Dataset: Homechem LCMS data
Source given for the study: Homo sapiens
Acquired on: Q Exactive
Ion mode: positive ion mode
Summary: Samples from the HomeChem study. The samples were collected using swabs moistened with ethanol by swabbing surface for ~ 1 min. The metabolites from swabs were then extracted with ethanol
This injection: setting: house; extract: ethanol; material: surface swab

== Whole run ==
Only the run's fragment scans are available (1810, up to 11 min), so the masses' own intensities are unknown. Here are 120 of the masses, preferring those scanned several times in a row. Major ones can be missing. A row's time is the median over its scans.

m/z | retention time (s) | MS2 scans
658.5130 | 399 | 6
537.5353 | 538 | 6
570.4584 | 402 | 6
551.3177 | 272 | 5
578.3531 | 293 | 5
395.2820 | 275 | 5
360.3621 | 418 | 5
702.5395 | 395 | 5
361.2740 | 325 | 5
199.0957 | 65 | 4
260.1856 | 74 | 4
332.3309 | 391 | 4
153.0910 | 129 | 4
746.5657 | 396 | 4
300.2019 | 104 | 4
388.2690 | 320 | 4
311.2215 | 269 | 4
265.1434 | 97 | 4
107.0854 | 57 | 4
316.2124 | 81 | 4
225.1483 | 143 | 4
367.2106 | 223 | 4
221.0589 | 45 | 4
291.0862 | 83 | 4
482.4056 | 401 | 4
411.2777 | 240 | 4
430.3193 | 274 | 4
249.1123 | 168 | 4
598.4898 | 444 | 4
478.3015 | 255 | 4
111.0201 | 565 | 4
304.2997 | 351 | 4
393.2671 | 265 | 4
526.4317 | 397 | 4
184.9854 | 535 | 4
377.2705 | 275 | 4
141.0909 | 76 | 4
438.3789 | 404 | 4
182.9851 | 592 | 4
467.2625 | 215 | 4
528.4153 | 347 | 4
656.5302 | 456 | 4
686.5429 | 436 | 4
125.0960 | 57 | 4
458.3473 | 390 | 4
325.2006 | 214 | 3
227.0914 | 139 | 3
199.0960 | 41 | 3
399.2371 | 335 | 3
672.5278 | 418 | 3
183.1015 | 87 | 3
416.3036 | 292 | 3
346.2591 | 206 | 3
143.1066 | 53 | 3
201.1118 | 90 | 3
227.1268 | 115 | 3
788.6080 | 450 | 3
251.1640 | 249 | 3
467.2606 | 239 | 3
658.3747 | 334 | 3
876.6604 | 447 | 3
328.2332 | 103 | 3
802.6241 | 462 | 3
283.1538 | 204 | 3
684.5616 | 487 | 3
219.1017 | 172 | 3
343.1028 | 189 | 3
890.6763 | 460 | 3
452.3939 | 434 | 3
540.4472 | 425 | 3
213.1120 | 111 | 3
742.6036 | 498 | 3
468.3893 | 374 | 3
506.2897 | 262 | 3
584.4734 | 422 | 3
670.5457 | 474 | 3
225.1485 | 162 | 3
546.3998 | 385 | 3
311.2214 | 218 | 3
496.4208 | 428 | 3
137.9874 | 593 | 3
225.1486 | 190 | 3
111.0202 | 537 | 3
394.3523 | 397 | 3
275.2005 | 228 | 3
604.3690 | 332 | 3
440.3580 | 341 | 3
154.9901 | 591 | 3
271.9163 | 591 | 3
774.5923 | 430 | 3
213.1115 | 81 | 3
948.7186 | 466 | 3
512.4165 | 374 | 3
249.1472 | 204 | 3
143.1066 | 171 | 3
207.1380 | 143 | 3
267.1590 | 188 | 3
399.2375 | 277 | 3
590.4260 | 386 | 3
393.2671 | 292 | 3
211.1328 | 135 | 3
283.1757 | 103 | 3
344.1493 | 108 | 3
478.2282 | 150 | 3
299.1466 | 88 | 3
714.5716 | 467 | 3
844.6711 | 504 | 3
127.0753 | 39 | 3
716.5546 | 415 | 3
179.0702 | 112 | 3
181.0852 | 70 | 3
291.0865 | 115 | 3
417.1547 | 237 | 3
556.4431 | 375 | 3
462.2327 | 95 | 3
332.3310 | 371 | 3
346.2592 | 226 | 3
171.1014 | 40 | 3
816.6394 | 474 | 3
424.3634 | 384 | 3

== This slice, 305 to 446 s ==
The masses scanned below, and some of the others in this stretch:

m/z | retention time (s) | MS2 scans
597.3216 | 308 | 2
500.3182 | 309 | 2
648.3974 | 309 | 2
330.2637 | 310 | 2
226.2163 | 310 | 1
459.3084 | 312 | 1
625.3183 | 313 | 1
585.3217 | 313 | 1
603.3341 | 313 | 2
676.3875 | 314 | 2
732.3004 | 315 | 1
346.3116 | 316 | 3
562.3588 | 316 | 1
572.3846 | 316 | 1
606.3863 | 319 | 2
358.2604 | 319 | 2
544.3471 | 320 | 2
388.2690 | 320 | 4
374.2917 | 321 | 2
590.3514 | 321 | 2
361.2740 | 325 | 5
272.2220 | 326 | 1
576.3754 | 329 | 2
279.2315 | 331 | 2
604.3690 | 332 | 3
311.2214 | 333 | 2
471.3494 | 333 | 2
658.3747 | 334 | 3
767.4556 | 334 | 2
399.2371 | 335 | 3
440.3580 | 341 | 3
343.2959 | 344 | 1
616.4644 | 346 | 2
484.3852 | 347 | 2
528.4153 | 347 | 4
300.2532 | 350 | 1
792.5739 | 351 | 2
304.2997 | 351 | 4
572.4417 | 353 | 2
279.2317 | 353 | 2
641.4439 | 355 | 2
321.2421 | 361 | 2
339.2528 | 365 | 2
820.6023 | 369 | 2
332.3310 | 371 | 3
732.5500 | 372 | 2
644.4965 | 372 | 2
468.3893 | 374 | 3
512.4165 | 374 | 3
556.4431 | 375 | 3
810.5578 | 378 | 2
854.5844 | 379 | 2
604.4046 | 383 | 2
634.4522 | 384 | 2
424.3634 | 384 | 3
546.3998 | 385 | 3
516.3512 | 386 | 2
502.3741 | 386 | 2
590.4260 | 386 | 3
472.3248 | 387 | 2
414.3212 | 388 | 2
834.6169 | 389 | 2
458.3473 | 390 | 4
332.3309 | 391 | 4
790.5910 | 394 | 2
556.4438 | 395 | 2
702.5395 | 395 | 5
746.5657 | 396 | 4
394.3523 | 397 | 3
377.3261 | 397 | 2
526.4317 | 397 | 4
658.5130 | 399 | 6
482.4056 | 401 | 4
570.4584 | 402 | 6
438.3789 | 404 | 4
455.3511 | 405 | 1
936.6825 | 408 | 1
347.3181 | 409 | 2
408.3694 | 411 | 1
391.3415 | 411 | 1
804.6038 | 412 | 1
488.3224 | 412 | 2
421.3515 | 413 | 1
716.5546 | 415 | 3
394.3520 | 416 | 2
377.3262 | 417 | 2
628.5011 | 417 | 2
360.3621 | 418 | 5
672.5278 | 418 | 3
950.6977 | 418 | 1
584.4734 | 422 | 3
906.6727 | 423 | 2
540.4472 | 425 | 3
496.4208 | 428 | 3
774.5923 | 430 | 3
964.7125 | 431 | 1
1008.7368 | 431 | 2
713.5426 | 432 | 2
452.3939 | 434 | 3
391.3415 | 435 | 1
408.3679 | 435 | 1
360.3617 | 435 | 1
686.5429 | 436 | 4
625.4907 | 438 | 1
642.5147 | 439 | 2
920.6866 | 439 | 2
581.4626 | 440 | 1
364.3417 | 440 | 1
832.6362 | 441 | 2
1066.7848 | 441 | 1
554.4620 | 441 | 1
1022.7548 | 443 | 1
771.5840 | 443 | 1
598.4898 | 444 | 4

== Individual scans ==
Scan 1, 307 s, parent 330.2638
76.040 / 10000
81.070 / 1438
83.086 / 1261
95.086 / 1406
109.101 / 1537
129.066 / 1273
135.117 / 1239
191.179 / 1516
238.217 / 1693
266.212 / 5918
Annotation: C18H36NO4+; most likely C18H35NO4 as [M+H]+. No structure assigned. Likely class: Carboxylic acids and derivatives.
Peak assignments: 266.212 C16H28NO2+; 238.217 C15H28NO+ loss of C3H8O3; 135.117 C10H15+; 109.101 C8H13+; 95.086 C7H11+; 83.086 C6H11+; 81.070 C6H9+; 76.040 C2H6NO2+

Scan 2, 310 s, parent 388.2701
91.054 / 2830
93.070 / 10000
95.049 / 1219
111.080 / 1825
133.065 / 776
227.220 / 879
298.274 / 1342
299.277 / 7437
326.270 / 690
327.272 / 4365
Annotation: Ion formula probably C20H38NO6+. This scan alone may not settle the call.
Peak assignments: 326.270 C19H36NO3+ loss of CH2O3; 298.274 C18H36NO2+ loss of C2H2O4; 133.065 C9H9O+; 111.080 C7H11O+; 95.049 C6H7O+; 93.070 C7H9+; 91.054 C7H7+

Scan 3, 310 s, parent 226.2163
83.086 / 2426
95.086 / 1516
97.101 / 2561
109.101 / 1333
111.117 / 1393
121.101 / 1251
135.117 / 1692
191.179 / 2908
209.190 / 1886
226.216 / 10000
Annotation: Ion formula probably C14H28NO+.
Peak assignments: 226.216 C14H28NO+ precursor; 209.190 C14H25O+ loss of NH3; 191.179 C14H23+ loss of H2O + NH3; 121.101 C9H13+; 111.117 C8H15+ loss of C6H13NO; 109.101 C8H13+ loss of C6H15NO; 97.101 C7H13+ loss of C7H15NO; 95.086 C7H11+ loss of C7H17NO; 83.086 C6H11+ loss of C8H17NO

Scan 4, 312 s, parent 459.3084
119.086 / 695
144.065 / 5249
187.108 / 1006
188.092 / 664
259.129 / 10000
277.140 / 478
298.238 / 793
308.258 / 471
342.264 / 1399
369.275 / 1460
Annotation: By mass alone: 144.065 C6H10NO3+, 119.086 C9H11+.

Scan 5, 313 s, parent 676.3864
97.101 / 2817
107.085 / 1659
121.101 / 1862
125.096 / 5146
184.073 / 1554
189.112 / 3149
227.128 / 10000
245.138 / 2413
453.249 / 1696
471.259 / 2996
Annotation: By mass alone: 125.096 C8H13O+, 121.101 C9H13+, 107.085 C8H11+, 97.101 C7H13+.

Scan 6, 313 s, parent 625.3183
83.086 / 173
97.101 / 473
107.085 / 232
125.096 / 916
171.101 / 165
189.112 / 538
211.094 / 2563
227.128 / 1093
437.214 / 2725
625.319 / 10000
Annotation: Ion formula probably C30H50NaO12+.
Peak assignments: 625.319 C30H50NaO12+ precursor; 437.214 C21H34NaO8+ loss of C9H16O4; 227.128 C12H19O4+; 211.094 C9H16NaO4+; 189.112 C9H17O4+; 171.101 C9H15O3+; 125.096 C8H13O+; 107.085 C8H11+; 97.101 C7H13+; 83.086 C6H11+

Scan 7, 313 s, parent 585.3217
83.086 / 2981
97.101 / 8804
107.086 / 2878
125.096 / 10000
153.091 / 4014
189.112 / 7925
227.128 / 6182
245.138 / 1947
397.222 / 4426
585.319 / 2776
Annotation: Tentative formulas, best first: C37H45O6+, score 0.75. If C37H45O6+: peaks explained: 245.138 C12H21O5+, 227.128 C12H19O4+, 189.112 C9H17O4+, 153.091 C9H13O2+, 125.096 C8H13O+, 107.086 C8H11+, 97.101 C7H13+, 83.086 C6H11+.

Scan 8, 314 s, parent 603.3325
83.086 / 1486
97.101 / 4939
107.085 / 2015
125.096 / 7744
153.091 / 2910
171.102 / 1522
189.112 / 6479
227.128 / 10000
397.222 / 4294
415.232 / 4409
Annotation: By mass alone: 171.102 C9H15O3+, 125.096 C8H13O+, 107.085 C8H11+, 97.101 C7H13+, 83.086 C6H11+.

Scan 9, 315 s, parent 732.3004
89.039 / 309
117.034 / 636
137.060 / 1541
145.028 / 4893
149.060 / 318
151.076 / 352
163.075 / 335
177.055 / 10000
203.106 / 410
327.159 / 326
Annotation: [M+NH4]+ of C40H42O12; best candidate, uncertain: COc1cc(C=CC(=O)OCC(Cc2ccc(O)c(OC)c2)C(COC(=O)C=Cc2ccc(O)c(OC)c2)Cc2ccc(O)c(OC)c2)ccc1O. Likely class: Dibenzylbutane lignans.
Peak assignments: 203.106 C13H15O2+; 177.055 C10H9O3+; 145.028 C9H5O2+; 137.060 C8H9O2+; 117.034 C8H5O+
Candidates for C40H42O12 [M+NH4]+, with the chance of each: COc1cc(C=CC(=O)OCC(Cc2ccc(O)c(OC)c2)C(COC(=O)C=Cc2ccc(O)c(OC)c2)Cc2ccc(O)c(OC)c2)ccc1O: 0.64; COc1ccc(C=CC(=O)OCC(Cc2ccc(O)c(OC)c2)C(COC(=O)C=Cc2ccc(O)c(OC)c2)Cc2ccc(O)c(OC)c2)cc1O: 0.07; other: 0.29

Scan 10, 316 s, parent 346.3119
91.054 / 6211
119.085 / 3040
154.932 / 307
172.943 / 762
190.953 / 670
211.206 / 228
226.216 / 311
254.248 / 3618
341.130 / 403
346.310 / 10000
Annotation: C23H40NO+; most likely C23H39NO as [M+H]+. No structure assigned.
Peak assignments: 346.310 C23H40NO+ precursor; 254.248 C16H32NO+ loss of C7H8; 226.216 C14H28NO+ loss of C9H12; 119.085 C9H11+; 91.054 C7H7+
Candidates, with the chance of each: CC(C)CCC1(CCNC(C)Cc2ccccc2)CCOC(C)(C)C1 as [M+H]+ (in silico): 0.08; CC(=O)CCCCCCCCCCCC[N+](C)(C)Cc1ccccc1 as [M]+: 0.07; other: 0.85

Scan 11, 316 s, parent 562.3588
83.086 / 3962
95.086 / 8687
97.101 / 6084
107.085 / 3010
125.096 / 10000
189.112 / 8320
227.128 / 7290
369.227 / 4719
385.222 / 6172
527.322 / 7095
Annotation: Ion formula probably C28H52NO10+.
Peak assignments: 527.322 C28H47O9+ loss of H2O + NH3; 385.222 C20H33O7+ loss of C8H19NO3; 369.227 C20H33O6+ loss of C8H19NO4; 227.128 C12H19O4+; 189.112 C9H17O4+; 125.096 C8H13O+; 107.085 C8H11+; 97.101 C7H13+; 95.086 C7H11+; 83.086 C6H11+

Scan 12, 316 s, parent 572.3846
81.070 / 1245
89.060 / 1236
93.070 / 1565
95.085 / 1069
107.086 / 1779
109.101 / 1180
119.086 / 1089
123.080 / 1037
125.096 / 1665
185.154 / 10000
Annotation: By mass alone: 125.096 C8H13O+, 123.080 C8H11O+, 119.086 C9H11+, 109.101 C8H13+, 107.086 C8H11+, 95.085 C7H11+, 93.070 C7H9+, 89.060 C4H9O2+, 81.070 C6H9+. Tentative formulas, best first: C34H55NO4P+, score 0.10.

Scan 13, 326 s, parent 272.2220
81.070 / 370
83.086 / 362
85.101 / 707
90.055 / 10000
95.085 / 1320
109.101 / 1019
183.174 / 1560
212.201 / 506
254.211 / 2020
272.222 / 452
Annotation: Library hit: CCCCCCCCCCCC(=O)NC(C)C(=O)O; C15H29NO3; [M+H]+. The isomer N-Dodecanoyl-N-methylglycine fits about as well.
Peak assignments: 272.222 C15H30NO3+ precursor; 183.174 C12H23O+ loss of C3H7NO2; 109.101 C8H13+ loss of C7H17NO3; 95.085 C7H11+ loss of C8H19NO3; 90.055 C3H8NO2+ loss of C12H22O; 85.101 C6H13+ loss of C9H17NO3; 83.086 C6H11+ loss of C9H19NO3; 81.070 C6H9+ loss of C9H21NO3

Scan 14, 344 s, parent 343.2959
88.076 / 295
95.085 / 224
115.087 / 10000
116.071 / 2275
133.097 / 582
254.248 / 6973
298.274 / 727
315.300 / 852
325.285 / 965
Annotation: The ion is C19H39N2O3+.
Peak assignments: 325.285 C19H37N2O2+ loss of H2O; 315.300 C18H39N2O2+ loss of CO; 298.274 C18H36NO2+ loss of CH3NO; 254.248 C16H32NO+ loss of C3H7NO2; 133.097 C5H13N2O2+; 116.071 C5H10NO2+; 115.087 C5H11N2O+

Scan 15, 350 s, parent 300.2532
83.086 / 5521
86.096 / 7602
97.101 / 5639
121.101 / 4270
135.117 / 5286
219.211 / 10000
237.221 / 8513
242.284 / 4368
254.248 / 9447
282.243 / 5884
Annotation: C17H34NO3+; most likely C17H33NO3 as [M+H]+. No structure assigned. Likely class: Fatty Acyls.
Peak assignments: 282.243 C17H32NO2+ loss of H2O; 254.248 C16H32NO+ loss of CH2O2; 237.221 C16H29O+ loss of CH5NO2; 219.211 C16H27+; 135.117 C10H15+; 121.101 C9H13+; 97.101 C7H13+; 86.096 C5H12N+; 83.086 C6H11+

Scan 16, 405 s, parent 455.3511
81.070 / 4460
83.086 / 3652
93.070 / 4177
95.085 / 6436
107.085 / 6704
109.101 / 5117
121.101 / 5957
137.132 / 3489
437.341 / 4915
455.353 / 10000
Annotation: Level 3: related to the [M+H]+ ion of Ergosterol peroxide, CC(C)C(C)C=CC(C)C1CCC2C1(C)CCC1C23C=CC2(CC(O)CCC12C)OO3, with +C2H2 (+26.0157 Da). (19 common, 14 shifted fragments) Ion C30H47O3+, neutral C30H46O3. The scaffold is a hypothesis.
Peak assignments: 455.353 C30H47O3+ precursor; 437.341 C30H45O2+ loss of H2O; 137.132 C10H17+; 121.101 C9H13+; 109.101 C8H13+; 107.085 C8H11+; 95.085 C7H11+; 93.070 C7H9+; 83.086 C6H11+; 81.070 C6H9+

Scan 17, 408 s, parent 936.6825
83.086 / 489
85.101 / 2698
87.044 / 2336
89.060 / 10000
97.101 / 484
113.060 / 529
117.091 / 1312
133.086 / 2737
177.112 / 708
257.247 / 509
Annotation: C46H98NO17+; most likely C46H94O17 as [M+NH4]+. No structure assigned. Likely class: Organooxygen compounds.
Peak assignments: 257.247 C16H33O2+; 177.112 C8H17O4+; 133.086 C6H13O3+; 117.091 C6H13O2+; 113.060 C6H9O2+; 97.101 C7H13+; 89.060 C4H9O2+; 87.044 C4H7O2+; 85.101 C6H13+; 83.086 C6H11+
Candidates for C46H94O17 [M+NH4]+, with the chance of each: CCCCCCCCCCOCC(C)OCC(C)OCC(C)OCC(C)OCCOCCOCCOCCOCCOCCOCCOCCOCCOCCOCCOCCO (in silico): 0.16; other: 0.84

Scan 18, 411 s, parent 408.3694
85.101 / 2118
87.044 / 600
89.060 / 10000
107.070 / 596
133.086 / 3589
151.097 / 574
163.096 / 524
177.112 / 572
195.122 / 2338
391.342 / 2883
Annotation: Tentatively 2-[2-[2-(2-tetradecoxyethoxy)ethoxy]ethoxy]ethanol, CCCCCCCCCCCCCCOCCOCCOCCOCCO or a related isomer (C22H46O5, [M+NH4]+). Likely class: Organooxygen compounds.
Peak assignments: 391.342 C22H47O5+ loss of NH3; 195.122 C8H19O5+; 163.096 C7H15O4+; 151.097 C6H15O4+; 107.070 C4H11O3+; 87.044 C4H7O2+; 85.101 C6H13+

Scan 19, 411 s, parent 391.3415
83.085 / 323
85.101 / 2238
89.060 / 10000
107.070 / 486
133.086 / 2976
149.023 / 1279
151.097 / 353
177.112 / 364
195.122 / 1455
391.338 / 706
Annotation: Appears at about the same time as scan 18, and together they fit one molecule, C22H46O5, as [M+NH4]+ there and [M+H]+ here. So this ion is probably C22H47O5+.
Peak assignments: 391.338 C22H47O5+ precursor; 195.122 C8H19O5+ loss of C14H28; 107.070 C4H11O3+; 85.101 C6H13+

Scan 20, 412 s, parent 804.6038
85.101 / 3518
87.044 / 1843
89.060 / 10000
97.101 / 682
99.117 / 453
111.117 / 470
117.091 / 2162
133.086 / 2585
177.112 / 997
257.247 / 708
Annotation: C40H86NO14+; most likely C40H82O14 as [M+NH4]+. No structure assigned. Likely class: Organooxygen compounds.
Peak assignments: 257.247 C16H33O2+; 177.112 C8H17O4+; 133.086 C6H13O3+; 117.091 C6H13O2+; 111.117 C8H15+; 99.117 C7H15+; 97.101 C7H13+; 89.060 C4H9O2+; 87.044 C4H7O2+; 85.101 C6H13+
Candidates for C40H82O14 [M+NH4]+, with the chance of each: CCCCCCCCCCCCCCOCCOCCOCCOCCOCCOCCOCCOCCOCCOCCOCCOCCOCCO: 0.49; other: 0.51

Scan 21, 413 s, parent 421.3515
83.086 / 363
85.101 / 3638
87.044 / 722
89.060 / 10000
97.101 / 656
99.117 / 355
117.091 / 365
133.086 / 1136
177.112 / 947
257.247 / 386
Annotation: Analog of Laureth-5 (CCCCCCCCCCCCOCCOCCOCCOCCOCCO); mass difference +14.0157, +CH2. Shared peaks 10, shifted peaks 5. Likely C23H48O6, observed as [M+H]+. Suggests one more CH2 (methylated form or homolog). Treat the relationship as a lead only.
Peak assignments: 117.091 C6H13O2+; 99.117 C7H15+; 97.101 C7H13+; 87.044 C4H7O2+; 85.101 C6H13+; 83.086 C6H11+

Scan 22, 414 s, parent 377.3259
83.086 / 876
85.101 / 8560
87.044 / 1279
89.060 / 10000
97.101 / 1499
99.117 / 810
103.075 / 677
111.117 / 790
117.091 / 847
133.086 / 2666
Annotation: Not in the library, but it fragments like Laureth-5 (CCCCCCCCCCCCOCCOCCOCCOCCOCCO) offset by -30.0106 = -CH2O. (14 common, 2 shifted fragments) Likely C21H44O5, observed as [M+H]+. The link is tentative.
Peak assignments: 117.091 C6H13O2+; 111.117 C8H15+; 103.075 C5H11O2+; 99.117 C7H15+; 97.101 C7H13+; 87.044 C4H7O2+; 85.101 C6H13+; 83.086 C6H11+

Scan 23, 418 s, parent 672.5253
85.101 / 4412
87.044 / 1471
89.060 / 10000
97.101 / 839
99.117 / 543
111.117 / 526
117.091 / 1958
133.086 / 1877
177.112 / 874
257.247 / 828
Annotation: C34H74NO11+; most likely C34H70O11 as [M+NH4]+. No structure assigned. Likely class: Organooxygen compounds.
Peak assignments: 257.247 C16H33O2+; 177.112 C8H17O4+; 133.086 C6H13O3+; 117.091 C6H13O2+; 111.117 C8H15+; 99.117 C7H15+; 97.101 C7H13+; 89.060 C4H9O2+; 87.044 C4H7O2+; 85.101 C6H13+

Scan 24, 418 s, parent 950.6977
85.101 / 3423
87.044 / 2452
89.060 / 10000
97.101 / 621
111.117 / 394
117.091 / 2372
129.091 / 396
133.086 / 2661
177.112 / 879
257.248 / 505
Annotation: C47H100NO17+; most likely C47H96O17 as [M+NH4]+. No structure assigned. Likely class: Organooxygen compounds.
Peak assignments: 257.248 C16H33O2+; 177.112 C8H17O4+; 133.086 C6H13O3+; 117.091 C6H13O2+; 97.101 C7H13+; 89.060 C4H9O2+; 87.044 C4H7O2+; 85.101 C6H13+
Candidates for C47H96O17 [M+NH4]+, with the chance of each: CCCCCCCCCCCCCCCOCCOCCOCCOCCOCCOCCOCCOCCOCCOCCOCCOCCOCCOCCOCCOCCO: 0.29; other: 0.71

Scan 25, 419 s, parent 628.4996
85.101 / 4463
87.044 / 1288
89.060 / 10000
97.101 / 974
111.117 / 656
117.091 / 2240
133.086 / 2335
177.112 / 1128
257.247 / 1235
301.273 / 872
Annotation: The ion is C32H70NO10+. Likely class: Organooxygen compounds.
Peak assignments: 301.273 C18H37O3+; 257.247 C16H33O2+; 177.112 C8H17O4+; 133.086 C6H13O3+; 117.091 C6H13O2+; 111.117 C8H15+; 97.101 C7H13+; 89.060 C4H9O2+; 87.044 C4H7O2+; 85.101 C6H13+

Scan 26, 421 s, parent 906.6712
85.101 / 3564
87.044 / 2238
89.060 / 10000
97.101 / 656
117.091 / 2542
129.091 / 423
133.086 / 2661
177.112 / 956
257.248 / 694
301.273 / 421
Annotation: C45H96NO16+; most likely C45H92O16 as [M+NH4]+. No structure assigned.
Peak assignments: 301.273 C18H37O3+; 257.248 C16H33O2+; 177.112 C8H17O4+; 133.086 C6H13O3+; 129.091 C7H13O2+; 117.091 C6H13O2+; 97.101 C7H13+; 89.060 C4H9O2+; 87.044 C4H7O2+; 85.101 C6H13+
Candidates for C45H92O16 [M+NH4]+, with the chance of each: CCCCCCCCCCCCCCCOCCOCCOCCOCCOCCOCCOCCOCCOCCOCCOCCOCCOCCOCCOCCO: 0.22; other: 0.78

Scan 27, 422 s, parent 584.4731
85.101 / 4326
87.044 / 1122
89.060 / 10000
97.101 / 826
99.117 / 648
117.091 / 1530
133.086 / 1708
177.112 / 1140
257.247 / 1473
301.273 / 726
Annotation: The ion is C30H66NO9+. Likely class: Organooxygen compounds.
Peak assignments: 301.273 C18H37O3+; 257.247 C16H33O2+; 177.112 C8H17O4+; 133.086 C6H13O3+; 117.091 C6H13O2+; 99.117 C7H15+; 97.101 C7H13+; 89.060 C4H9O2+; 87.044 C4H7O2+; 85.101 C6H13+

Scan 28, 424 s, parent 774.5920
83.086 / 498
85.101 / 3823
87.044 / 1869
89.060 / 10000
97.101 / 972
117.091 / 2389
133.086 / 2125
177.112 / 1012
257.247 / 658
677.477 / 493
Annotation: C39H84NO13+; most likely C39H80O13 as [M+NH4]+. No structure assigned. Likely class: Organooxygen compounds.
Peak assignments: 257.247 C16H33O2+; 177.112 C8H17O4+; 133.086 C6H13O3+; 117.091 C6H13O2+; 97.101 C7H13+; 89.060 C4H9O2+; 87.044 C4H7O2+; 85.101 C6H13+; 83.086 C6H11+
Candidates for C39H80O13 [M+NH4]+, with the chance of each: CCCCCCCCCCCCCCCOCCOCCOCCOCCOCCOCCOCCOCCOCCOCCOCCOCCO: 0.49; other: 0.51

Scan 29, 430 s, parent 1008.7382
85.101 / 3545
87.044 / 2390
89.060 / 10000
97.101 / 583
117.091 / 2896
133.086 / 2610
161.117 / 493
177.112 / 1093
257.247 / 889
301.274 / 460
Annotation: C50H106NO18+; most likely C50H102O18 as [M+NH4]+. No structure assigned.
Peak assignments: 301.274 C18H37O3+; 257.247 C16H33O2+; 177.112 C8H17O4+; 161.117 C8H17O3+; 133.086 C6H13O3+; 117.091 C6H13O2+; 97.101 C7H13+; 89.060 C4H9O2+; 87.044 C4H7O2+; 85.101 C6H13+
Candidates for C50H102O18 [M+NH4]+, with the chance of each: CCCCCCCCCCCCCCCCOCCOCCOCCOCCOCCOCCOCCOCCOCCOCCOCCOCCOCCOCCOCCOCCOCCO: 0.53; other: 0.47

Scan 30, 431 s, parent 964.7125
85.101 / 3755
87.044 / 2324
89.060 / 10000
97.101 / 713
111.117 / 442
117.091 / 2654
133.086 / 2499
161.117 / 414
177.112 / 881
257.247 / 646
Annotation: C48H102NO17+; most likely C48H98O17 as [M+NH4]+. No structure assigned.
Peak assignments: 257.247 C16H33O2+; 177.112 C8H17O4+; 161.117 C8H17O3+; 133.086 C6H13O3+; 117.091 C6H13O2+; 111.117 C8H15+; 97.101 C7H13+; 89.060 C4H9O2+; 87.044 C4H7O2+; 85.101 C6H13+

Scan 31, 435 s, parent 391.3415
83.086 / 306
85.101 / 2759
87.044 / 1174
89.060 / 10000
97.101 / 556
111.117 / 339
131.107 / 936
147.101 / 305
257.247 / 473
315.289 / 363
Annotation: C22H47O5+; most likely C22H46O5 as [M+H]+. No structure assigned. Likely class: Organooxygen compounds.
Peak assignments: 257.247 C16H33O2+ loss of C6H14O3; 131.107 C7H15O2+; 97.101 C7H13+; 87.044 C4H7O2+; 85.101 C6H13+
Candidates for C22H46O5 [M+H]+, with the chance of each: CCCCCCCCCCCCOCCOCCOCC(C)OCC(C)O (in silico): 0.13; CCCCCCCCCCCCOCC(C)OCC(C)OCCOCCO: 0.11; other: 0.76

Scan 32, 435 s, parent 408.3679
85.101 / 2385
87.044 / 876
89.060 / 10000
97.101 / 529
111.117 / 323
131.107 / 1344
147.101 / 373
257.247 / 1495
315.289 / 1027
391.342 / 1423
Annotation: Appears at about the same time as scan 31, and the two masses fit one molecule, C22H46O5, as [M+H]+ there and [M+NH4]+ here. The ion is then C22H50NO5+.
Peak assignments: 391.342 C22H47O5+ loss of NH3; 315.289 C19H39O3+; 131.107 C7H15O2+; 97.101 C7H13+; 87.044 C4H7O2+; 85.101 C6H13+
Candidates for C22H46O5 [M+NH4]+, with the chance of each: CCCCCCCCCCCCOCCOCCOCC(C)OCC(C)O (in silico): 0.05; 2-[2-[2-(2-tetradecoxyethoxy)ethoxy]ethoxy]ethanol, CCCCCCCCCCCCCCOCCOCCOCCOCCO: 0.05; other: 0.90

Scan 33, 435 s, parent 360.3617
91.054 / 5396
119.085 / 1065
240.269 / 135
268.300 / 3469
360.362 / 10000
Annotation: Cetalkonium, CCCCCCCCCCCCCCCC[N+](C)(C)Cc1ccccc1 or a close isomer (C25H46N, [M]+). Likely class: Benzene and substituted derivatives.
Peak assignments: 360.362 C25H46N+ precursor; 268.300 C18H38N+ loss of C7H8; 119.085 C9H11+; 91.054 C7H7+

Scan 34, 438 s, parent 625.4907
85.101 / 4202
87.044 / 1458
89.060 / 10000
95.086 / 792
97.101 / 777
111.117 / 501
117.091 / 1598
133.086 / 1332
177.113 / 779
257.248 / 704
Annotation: Ion formula probably C33H69O10+. This ion alone may not settle the call.
Peak assignments: 257.248 C16H33O2+; 177.113 C8H17O4+; 133.086 C6H13O3+; 117.091 C6H13O2+; 111.117 C8H15+; 97.101 C7H13+; 95.086 C7H11+; 89.060 C4H9O2+; 87.044 C4H7O2+; 85.101 C6H13+

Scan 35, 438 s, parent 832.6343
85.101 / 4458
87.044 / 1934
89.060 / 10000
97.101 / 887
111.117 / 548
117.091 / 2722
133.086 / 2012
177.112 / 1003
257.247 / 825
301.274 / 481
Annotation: Tentatively CCCCCCCCCCCCCCCCOCCOCCOCCOCCOCCOCCOCCOCCOCCOCCOCCOCCOCCO or a related isomer (C42H86O14, [M+NH4]+). Likely class: Organooxygen compounds.
Peak assignments: 301.274 C18H37O3+; 257.247 C16H33O2+; 177.112 C8H17O4+; 133.086 C6H13O3+; 117.091 C6H13O2+; 111.117 C8H15+; 97.101 C7H13+; 89.060 C4H9O2+; 87.044 C4H7O2+; 85.101 C6H13+

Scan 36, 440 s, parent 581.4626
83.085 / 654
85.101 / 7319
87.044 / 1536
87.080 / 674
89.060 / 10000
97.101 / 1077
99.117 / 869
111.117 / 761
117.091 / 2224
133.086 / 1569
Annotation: Ion formula probably C31H65O9+. Likely class: Organooxygen compounds.
Peak assignments: 117.091 C6H13O2+; 111.117 C8H15+; 99.117 C7H15+; 97.101 C7H13+; 87.080 C5H11O+; 87.044 C4H7O2+; 85.101 C6H13+; 83.085 C6H11+

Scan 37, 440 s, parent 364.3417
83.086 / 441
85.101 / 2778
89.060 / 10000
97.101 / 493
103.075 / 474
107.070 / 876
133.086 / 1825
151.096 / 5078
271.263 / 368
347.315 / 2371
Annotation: Tentatively 2-[2-(2-tetradecoxyethoxy)ethoxy]ethanol, CCCCCCCCCCCCCCOCCOCCOCCO or a related isomer (C20H42O4, [M+NH4]+). Likely class: Organooxygen compounds.
Peak assignments: 347.315 C20H43O4+ loss of NH3; 151.096 C6H15O4+; 107.070 C4H11O3+; 103.075 C5H11O2+; 97.101 C7H13+; 85.101 C6H13+; 83.086 C6H11+

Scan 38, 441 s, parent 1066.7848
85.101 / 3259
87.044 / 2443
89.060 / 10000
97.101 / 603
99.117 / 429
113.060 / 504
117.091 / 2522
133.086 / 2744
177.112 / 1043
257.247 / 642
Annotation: Ion formula probably C53H112NO19+.
Peak assignments: 257.247 C16H33O2+; 177.112 C8H17O4+; 133.086 C6H13O3+; 117.091 C6H13O2+; 113.060 C6H9O2+; 99.117 C7H15+; 97.101 C7H13+; 89.060 C4H9O2+; 87.044 C4H7O2+; 85.101 C6H13+

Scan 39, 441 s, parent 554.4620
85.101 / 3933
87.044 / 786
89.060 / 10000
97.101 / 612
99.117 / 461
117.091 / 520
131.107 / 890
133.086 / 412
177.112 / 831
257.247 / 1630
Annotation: C29H64NO8+; most likely C29H60O8 as [M+NH4]+. No structure assigned. Likely class: Organooxygen compounds.
Peak assignments: 257.247 C16H33O2+; 131.107 C7H15O2+; 117.091 C6H13O2+; 99.117 C7H15+; 97.101 C7H13+; 87.044 C4H7O2+; 85.101 C6H13+

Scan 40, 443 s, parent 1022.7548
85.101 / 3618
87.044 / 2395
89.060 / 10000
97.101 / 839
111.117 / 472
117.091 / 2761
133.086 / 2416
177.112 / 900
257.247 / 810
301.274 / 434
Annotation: C51H108NO18+; most likely C51H104O18 as [M+NH4]+. No structure assigned.
Peak assignments: 301.274 C18H37O3+; 257.247 C16H33O2+; 177.112 C8H17O4+; 133.086 C6H13O3+; 117.091 C6H13O2+; 111.117 C8H15+; 97.101 C7H13+; 89.060 C4H9O2+; 87.044 C4H7O2+; 85.101 C6H13+

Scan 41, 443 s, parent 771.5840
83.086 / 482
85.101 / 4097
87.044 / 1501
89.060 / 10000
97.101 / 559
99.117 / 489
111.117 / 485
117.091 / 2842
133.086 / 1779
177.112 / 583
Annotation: Ion formula probably C40H83O13+.
Peak assignments: 177.112 C8H17O4+; 133.086 C6H13O3+; 117.091 C6H13O2+; 111.117 C8H15+; 99.117 C7H15+; 97.101 C7H13+; 89.060 C4H9O2+; 87.044 C4H7O2+; 85.101 C6H13+; 83.086 C6H11+

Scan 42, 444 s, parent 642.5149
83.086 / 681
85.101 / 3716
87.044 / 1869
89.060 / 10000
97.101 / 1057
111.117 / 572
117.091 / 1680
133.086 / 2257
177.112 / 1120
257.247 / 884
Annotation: C33H72NO10+; most likely C33H68O10 as [M+NH4]+. No structure assigned. Likely class: Organooxygen compounds.
Peak assignments: 257.247 C16H33O2+; 177.112 C8H17O4+; 133.086 C6H13O3+; 117.091 C6H13O2+; 111.117 C8H15+; 97.101 C7H13+; 89.060 C4H9O2+; 87.044 C4H7O2+; 85.101 C6H13+; 83.086 C6H11+
Candidates for C33H68O10 [M+NH4]+, with the chance of each: CCCCCCCCCCCCOCCOCCOCCOCCOCCOCCOCCOCCOCCOC(C)C: 0.17; other: 0.83

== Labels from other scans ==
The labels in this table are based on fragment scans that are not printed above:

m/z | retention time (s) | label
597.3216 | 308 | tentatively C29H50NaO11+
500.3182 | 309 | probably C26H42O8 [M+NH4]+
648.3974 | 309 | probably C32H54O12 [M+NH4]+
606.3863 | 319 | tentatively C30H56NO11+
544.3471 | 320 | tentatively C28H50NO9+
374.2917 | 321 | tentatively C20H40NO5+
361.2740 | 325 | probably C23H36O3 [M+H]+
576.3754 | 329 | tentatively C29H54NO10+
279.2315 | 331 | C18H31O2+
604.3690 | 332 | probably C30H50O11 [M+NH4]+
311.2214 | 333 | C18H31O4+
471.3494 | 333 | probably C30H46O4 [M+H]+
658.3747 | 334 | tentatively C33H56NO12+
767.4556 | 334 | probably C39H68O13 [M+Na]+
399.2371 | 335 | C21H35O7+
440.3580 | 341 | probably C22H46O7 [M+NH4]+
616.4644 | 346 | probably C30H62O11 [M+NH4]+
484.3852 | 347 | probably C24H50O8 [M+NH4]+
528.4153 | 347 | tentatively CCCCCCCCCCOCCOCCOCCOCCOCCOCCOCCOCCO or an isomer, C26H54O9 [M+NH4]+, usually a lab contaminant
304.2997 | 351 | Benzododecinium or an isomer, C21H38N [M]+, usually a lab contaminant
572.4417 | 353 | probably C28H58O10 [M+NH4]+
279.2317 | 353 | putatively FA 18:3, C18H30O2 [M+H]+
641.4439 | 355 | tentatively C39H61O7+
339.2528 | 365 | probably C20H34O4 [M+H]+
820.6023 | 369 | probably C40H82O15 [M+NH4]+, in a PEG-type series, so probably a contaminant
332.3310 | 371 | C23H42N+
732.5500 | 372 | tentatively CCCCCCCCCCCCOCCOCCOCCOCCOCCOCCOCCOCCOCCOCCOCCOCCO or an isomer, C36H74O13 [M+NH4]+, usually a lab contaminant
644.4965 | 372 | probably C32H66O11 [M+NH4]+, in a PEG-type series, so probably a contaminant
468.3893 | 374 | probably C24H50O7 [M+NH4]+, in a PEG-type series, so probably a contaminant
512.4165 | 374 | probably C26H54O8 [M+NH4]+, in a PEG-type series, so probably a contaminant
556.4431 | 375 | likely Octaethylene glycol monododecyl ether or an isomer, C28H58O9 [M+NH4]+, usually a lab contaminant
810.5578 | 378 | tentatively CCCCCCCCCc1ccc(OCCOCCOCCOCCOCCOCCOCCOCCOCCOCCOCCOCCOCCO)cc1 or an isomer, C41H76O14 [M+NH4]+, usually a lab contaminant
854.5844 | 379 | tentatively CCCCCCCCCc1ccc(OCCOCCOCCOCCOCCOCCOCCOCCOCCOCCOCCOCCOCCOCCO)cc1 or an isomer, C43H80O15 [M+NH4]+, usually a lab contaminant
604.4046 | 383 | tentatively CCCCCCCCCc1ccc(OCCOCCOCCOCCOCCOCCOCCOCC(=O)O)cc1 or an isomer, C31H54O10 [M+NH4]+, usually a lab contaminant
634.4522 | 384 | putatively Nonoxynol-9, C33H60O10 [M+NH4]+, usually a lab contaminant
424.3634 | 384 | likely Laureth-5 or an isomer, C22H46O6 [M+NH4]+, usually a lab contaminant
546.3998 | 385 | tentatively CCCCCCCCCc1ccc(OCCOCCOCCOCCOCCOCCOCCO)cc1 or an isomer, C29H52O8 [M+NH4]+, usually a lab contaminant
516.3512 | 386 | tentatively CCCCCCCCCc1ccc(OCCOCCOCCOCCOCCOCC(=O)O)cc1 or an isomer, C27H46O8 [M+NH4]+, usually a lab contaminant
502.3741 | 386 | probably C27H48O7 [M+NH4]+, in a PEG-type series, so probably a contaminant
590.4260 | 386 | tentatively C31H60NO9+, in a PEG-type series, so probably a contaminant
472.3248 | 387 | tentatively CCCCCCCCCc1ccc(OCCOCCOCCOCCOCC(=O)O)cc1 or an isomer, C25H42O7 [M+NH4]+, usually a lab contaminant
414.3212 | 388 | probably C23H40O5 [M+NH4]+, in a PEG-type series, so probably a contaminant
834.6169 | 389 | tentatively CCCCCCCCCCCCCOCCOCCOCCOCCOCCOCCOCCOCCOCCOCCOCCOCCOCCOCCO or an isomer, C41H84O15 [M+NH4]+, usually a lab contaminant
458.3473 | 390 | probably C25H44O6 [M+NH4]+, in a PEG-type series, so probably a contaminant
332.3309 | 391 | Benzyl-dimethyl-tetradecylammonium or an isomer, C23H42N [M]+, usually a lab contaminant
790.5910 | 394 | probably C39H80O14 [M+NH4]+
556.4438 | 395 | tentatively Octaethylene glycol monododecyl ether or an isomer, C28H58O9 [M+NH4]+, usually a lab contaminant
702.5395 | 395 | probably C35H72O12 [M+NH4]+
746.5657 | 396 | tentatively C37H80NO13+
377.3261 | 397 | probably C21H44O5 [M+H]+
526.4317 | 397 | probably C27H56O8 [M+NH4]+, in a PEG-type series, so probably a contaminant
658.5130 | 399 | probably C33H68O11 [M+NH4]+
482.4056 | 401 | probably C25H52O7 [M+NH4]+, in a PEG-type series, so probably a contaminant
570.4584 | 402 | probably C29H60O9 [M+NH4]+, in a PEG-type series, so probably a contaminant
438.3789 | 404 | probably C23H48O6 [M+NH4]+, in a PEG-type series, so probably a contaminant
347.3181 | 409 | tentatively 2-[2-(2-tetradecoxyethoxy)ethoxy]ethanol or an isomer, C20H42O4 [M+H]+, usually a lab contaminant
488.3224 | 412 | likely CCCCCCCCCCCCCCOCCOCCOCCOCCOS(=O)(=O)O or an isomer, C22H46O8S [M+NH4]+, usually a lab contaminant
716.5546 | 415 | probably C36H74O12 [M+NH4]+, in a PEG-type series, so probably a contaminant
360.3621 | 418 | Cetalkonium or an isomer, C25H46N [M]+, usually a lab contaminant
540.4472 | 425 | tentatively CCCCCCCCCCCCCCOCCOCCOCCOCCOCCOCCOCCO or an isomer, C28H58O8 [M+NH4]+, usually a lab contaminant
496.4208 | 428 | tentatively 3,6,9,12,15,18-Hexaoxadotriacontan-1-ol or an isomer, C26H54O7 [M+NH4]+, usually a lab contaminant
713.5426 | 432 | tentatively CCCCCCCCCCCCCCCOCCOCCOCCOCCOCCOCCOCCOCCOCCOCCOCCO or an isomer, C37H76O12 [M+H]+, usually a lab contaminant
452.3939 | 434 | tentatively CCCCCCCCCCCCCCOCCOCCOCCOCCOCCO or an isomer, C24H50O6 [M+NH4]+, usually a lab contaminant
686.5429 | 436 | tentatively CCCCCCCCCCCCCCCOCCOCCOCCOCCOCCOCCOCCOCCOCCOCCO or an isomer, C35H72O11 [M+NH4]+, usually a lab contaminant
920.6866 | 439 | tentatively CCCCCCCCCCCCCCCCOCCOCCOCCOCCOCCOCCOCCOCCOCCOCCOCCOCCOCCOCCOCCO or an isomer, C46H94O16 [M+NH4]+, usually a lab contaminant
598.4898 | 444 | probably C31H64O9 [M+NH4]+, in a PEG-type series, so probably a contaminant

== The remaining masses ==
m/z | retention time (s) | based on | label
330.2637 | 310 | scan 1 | probably C18H35NO4 [M+H]+
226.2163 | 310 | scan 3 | tentatively C14H28NO+
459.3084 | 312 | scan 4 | unlabelled
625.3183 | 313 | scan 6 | tentatively C30H50NaO12+
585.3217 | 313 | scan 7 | unlabelled
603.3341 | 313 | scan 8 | unlabelled
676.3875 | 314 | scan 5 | unlabelled
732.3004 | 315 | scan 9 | tentatively COc1cc(C=CC(=O)OCC(Cc2ccc(O)c(OC)c2)C(COC(=O)C=Cc2ccc(O)c(OC)c2)Cc2ccc(O)c(OC)c2)ccc1O, C40H42O12 [M+NH4]+
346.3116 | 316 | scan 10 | probably C23H39NO [M+H]+
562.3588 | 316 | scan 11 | tentatively C28H52NO10+
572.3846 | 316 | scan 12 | unlabelled
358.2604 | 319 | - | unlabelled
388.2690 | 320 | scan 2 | tentatively C20H38NO6+
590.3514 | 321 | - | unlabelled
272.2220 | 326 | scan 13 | putatively CCCCCCCCCCCC(=O)NC(C)C(=O)O or an isomer, C15H29NO3 [M+H]+
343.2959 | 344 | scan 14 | C19H39N2O3+
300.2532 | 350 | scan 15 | probably C17H33NO3 [M+H]+
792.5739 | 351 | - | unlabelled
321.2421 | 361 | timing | probably [M+H-H2O]+ of the molecule that gives 339.2528 (C20H34O4)
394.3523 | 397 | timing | probably [M+NH4]+ of the molecule that gives 377.3261 (C21H44O5)
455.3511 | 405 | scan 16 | probably C30H46O3 [M+H]+
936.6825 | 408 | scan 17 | probably C46H94O17 [M+NH4]+, in a PEG-type series, so probably a contaminant
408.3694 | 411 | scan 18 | tentatively 2-[2-[2-(2-tetradecoxyethoxy)ethoxy]ethoxy]ethanol or an isomer, C22H46O5 [M+NH4]+, usually a lab contaminant
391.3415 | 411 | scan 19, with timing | probably [M+H]+ of the molecule that gives 408.3694 (C22H46O5), usually a lab contaminant
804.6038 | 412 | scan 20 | probably C40H82O14 [M+NH4]+, in a PEG-type series, so probably a contaminant
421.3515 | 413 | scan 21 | probably C23H48O6 [M+H]+
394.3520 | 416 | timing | probably [M+NH4]+ of the molecule that gives 377.3262 (C21H44O5)
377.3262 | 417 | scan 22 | probably C21H44O5 [M+H]+
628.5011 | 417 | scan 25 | C32H70NO10+, in a PEG-type series, so probably a contaminant
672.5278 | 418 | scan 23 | probably C34H70O11 [M+NH4]+, in a PEG-type series, so probably a contaminant
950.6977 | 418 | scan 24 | probably C47H96O17 [M+NH4]+, in a PEG-type series, so probably a contaminant
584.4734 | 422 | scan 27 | C30H66NO9+, in a PEG-type series, so probably a contaminant
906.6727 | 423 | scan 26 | probably C45H92O16 [M+NH4]+, in a PEG-type series, so probably a contaminant
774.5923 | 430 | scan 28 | probably C39H80O13 [M+NH4]+, in a PEG-type series, so probably a contaminant
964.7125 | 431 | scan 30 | probably C48H98O17 [M+NH4]+, in a PEG-type series, so probably a contaminant
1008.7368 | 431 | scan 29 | probably C50H102O18 [M+NH4]+, in a PEG-type series, so probably a contaminant
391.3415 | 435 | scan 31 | probably C22H46O5 [M+H]+
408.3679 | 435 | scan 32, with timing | probably [M+NH4]+ of the molecule that gives 391.3415 (C22H46O5)
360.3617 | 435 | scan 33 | Cetalkonium or an isomer, C25H46N [M]+, usually a lab contaminant
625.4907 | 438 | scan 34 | tentatively C33H69O10+
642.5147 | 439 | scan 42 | probably C33H68O10 [M+NH4]+, in a PEG-type series, so probably a contaminant
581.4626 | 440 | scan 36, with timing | probably [M+H]+ of the molecule that gives 598.4898 (C31H64O9), in a PEG-type series, so probably a contaminant
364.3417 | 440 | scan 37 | tentatively 2-[2-(2-tetradecoxyethoxy)ethoxy]ethanol or an isomer, C20H42O4 [M+NH4]+, usually a lab contaminant
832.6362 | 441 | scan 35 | tentatively CCCCCCCCCCCCCCCCOCCOCCOCCOCCOCCOCCOCCOCCOCCOCCOCCOCCOCCO or an isomer, C42H86O14 [M+NH4]+, usually a lab contaminant
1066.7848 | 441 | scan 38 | tentatively C53H112NO19+, in a PEG-type series, so probably a contaminant
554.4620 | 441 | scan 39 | probably C29H60O8 [M+NH4]+, in a PEG-type series, so probably a contaminant
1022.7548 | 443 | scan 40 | probably C51H104O18 [M+NH4]+, in a PEG-type series, so probably a contaminant
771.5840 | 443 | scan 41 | tentatively C40H83O13+

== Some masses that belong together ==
- At 365 s, 2 masses probably come from one molecule, C20H34O4: 339.2528 [M+H]+ and 321.2421 [M+H-H2O]+.
- At 397 s, 2 masses probably come from one molecule, C21H44O5: 377.3261 [M+H]+ and 394.3523 [M+NH4]+.
- At 411 s, 2 masses probably come from one molecule, tentatively 2-[2-[2-(2-tetradecoxyethoxy)ethoxy]ethoxy]ethanol or an isomer (C22H46O5), usually a lab contaminant: 408.3694 [M+NH4]+ and 391.3415 [M+H]+.
- At 417 s, 2 masses probably come from one molecule, C21H44O5: 377.3262 [M+H]+ and 394.3520 [M+NH4]+.
- At 435 s, 2 masses probably come from one molecule, C22H46O5: 391.3415 [M+H]+ and 408.3679 [M+NH4]+.
- At 444 s, 2 masses probably come from one molecule, C31H64O9, in a PEG-type series, so probably a contaminant: 598.4898 [M+NH4]+ and 581.4626 [M+H]+.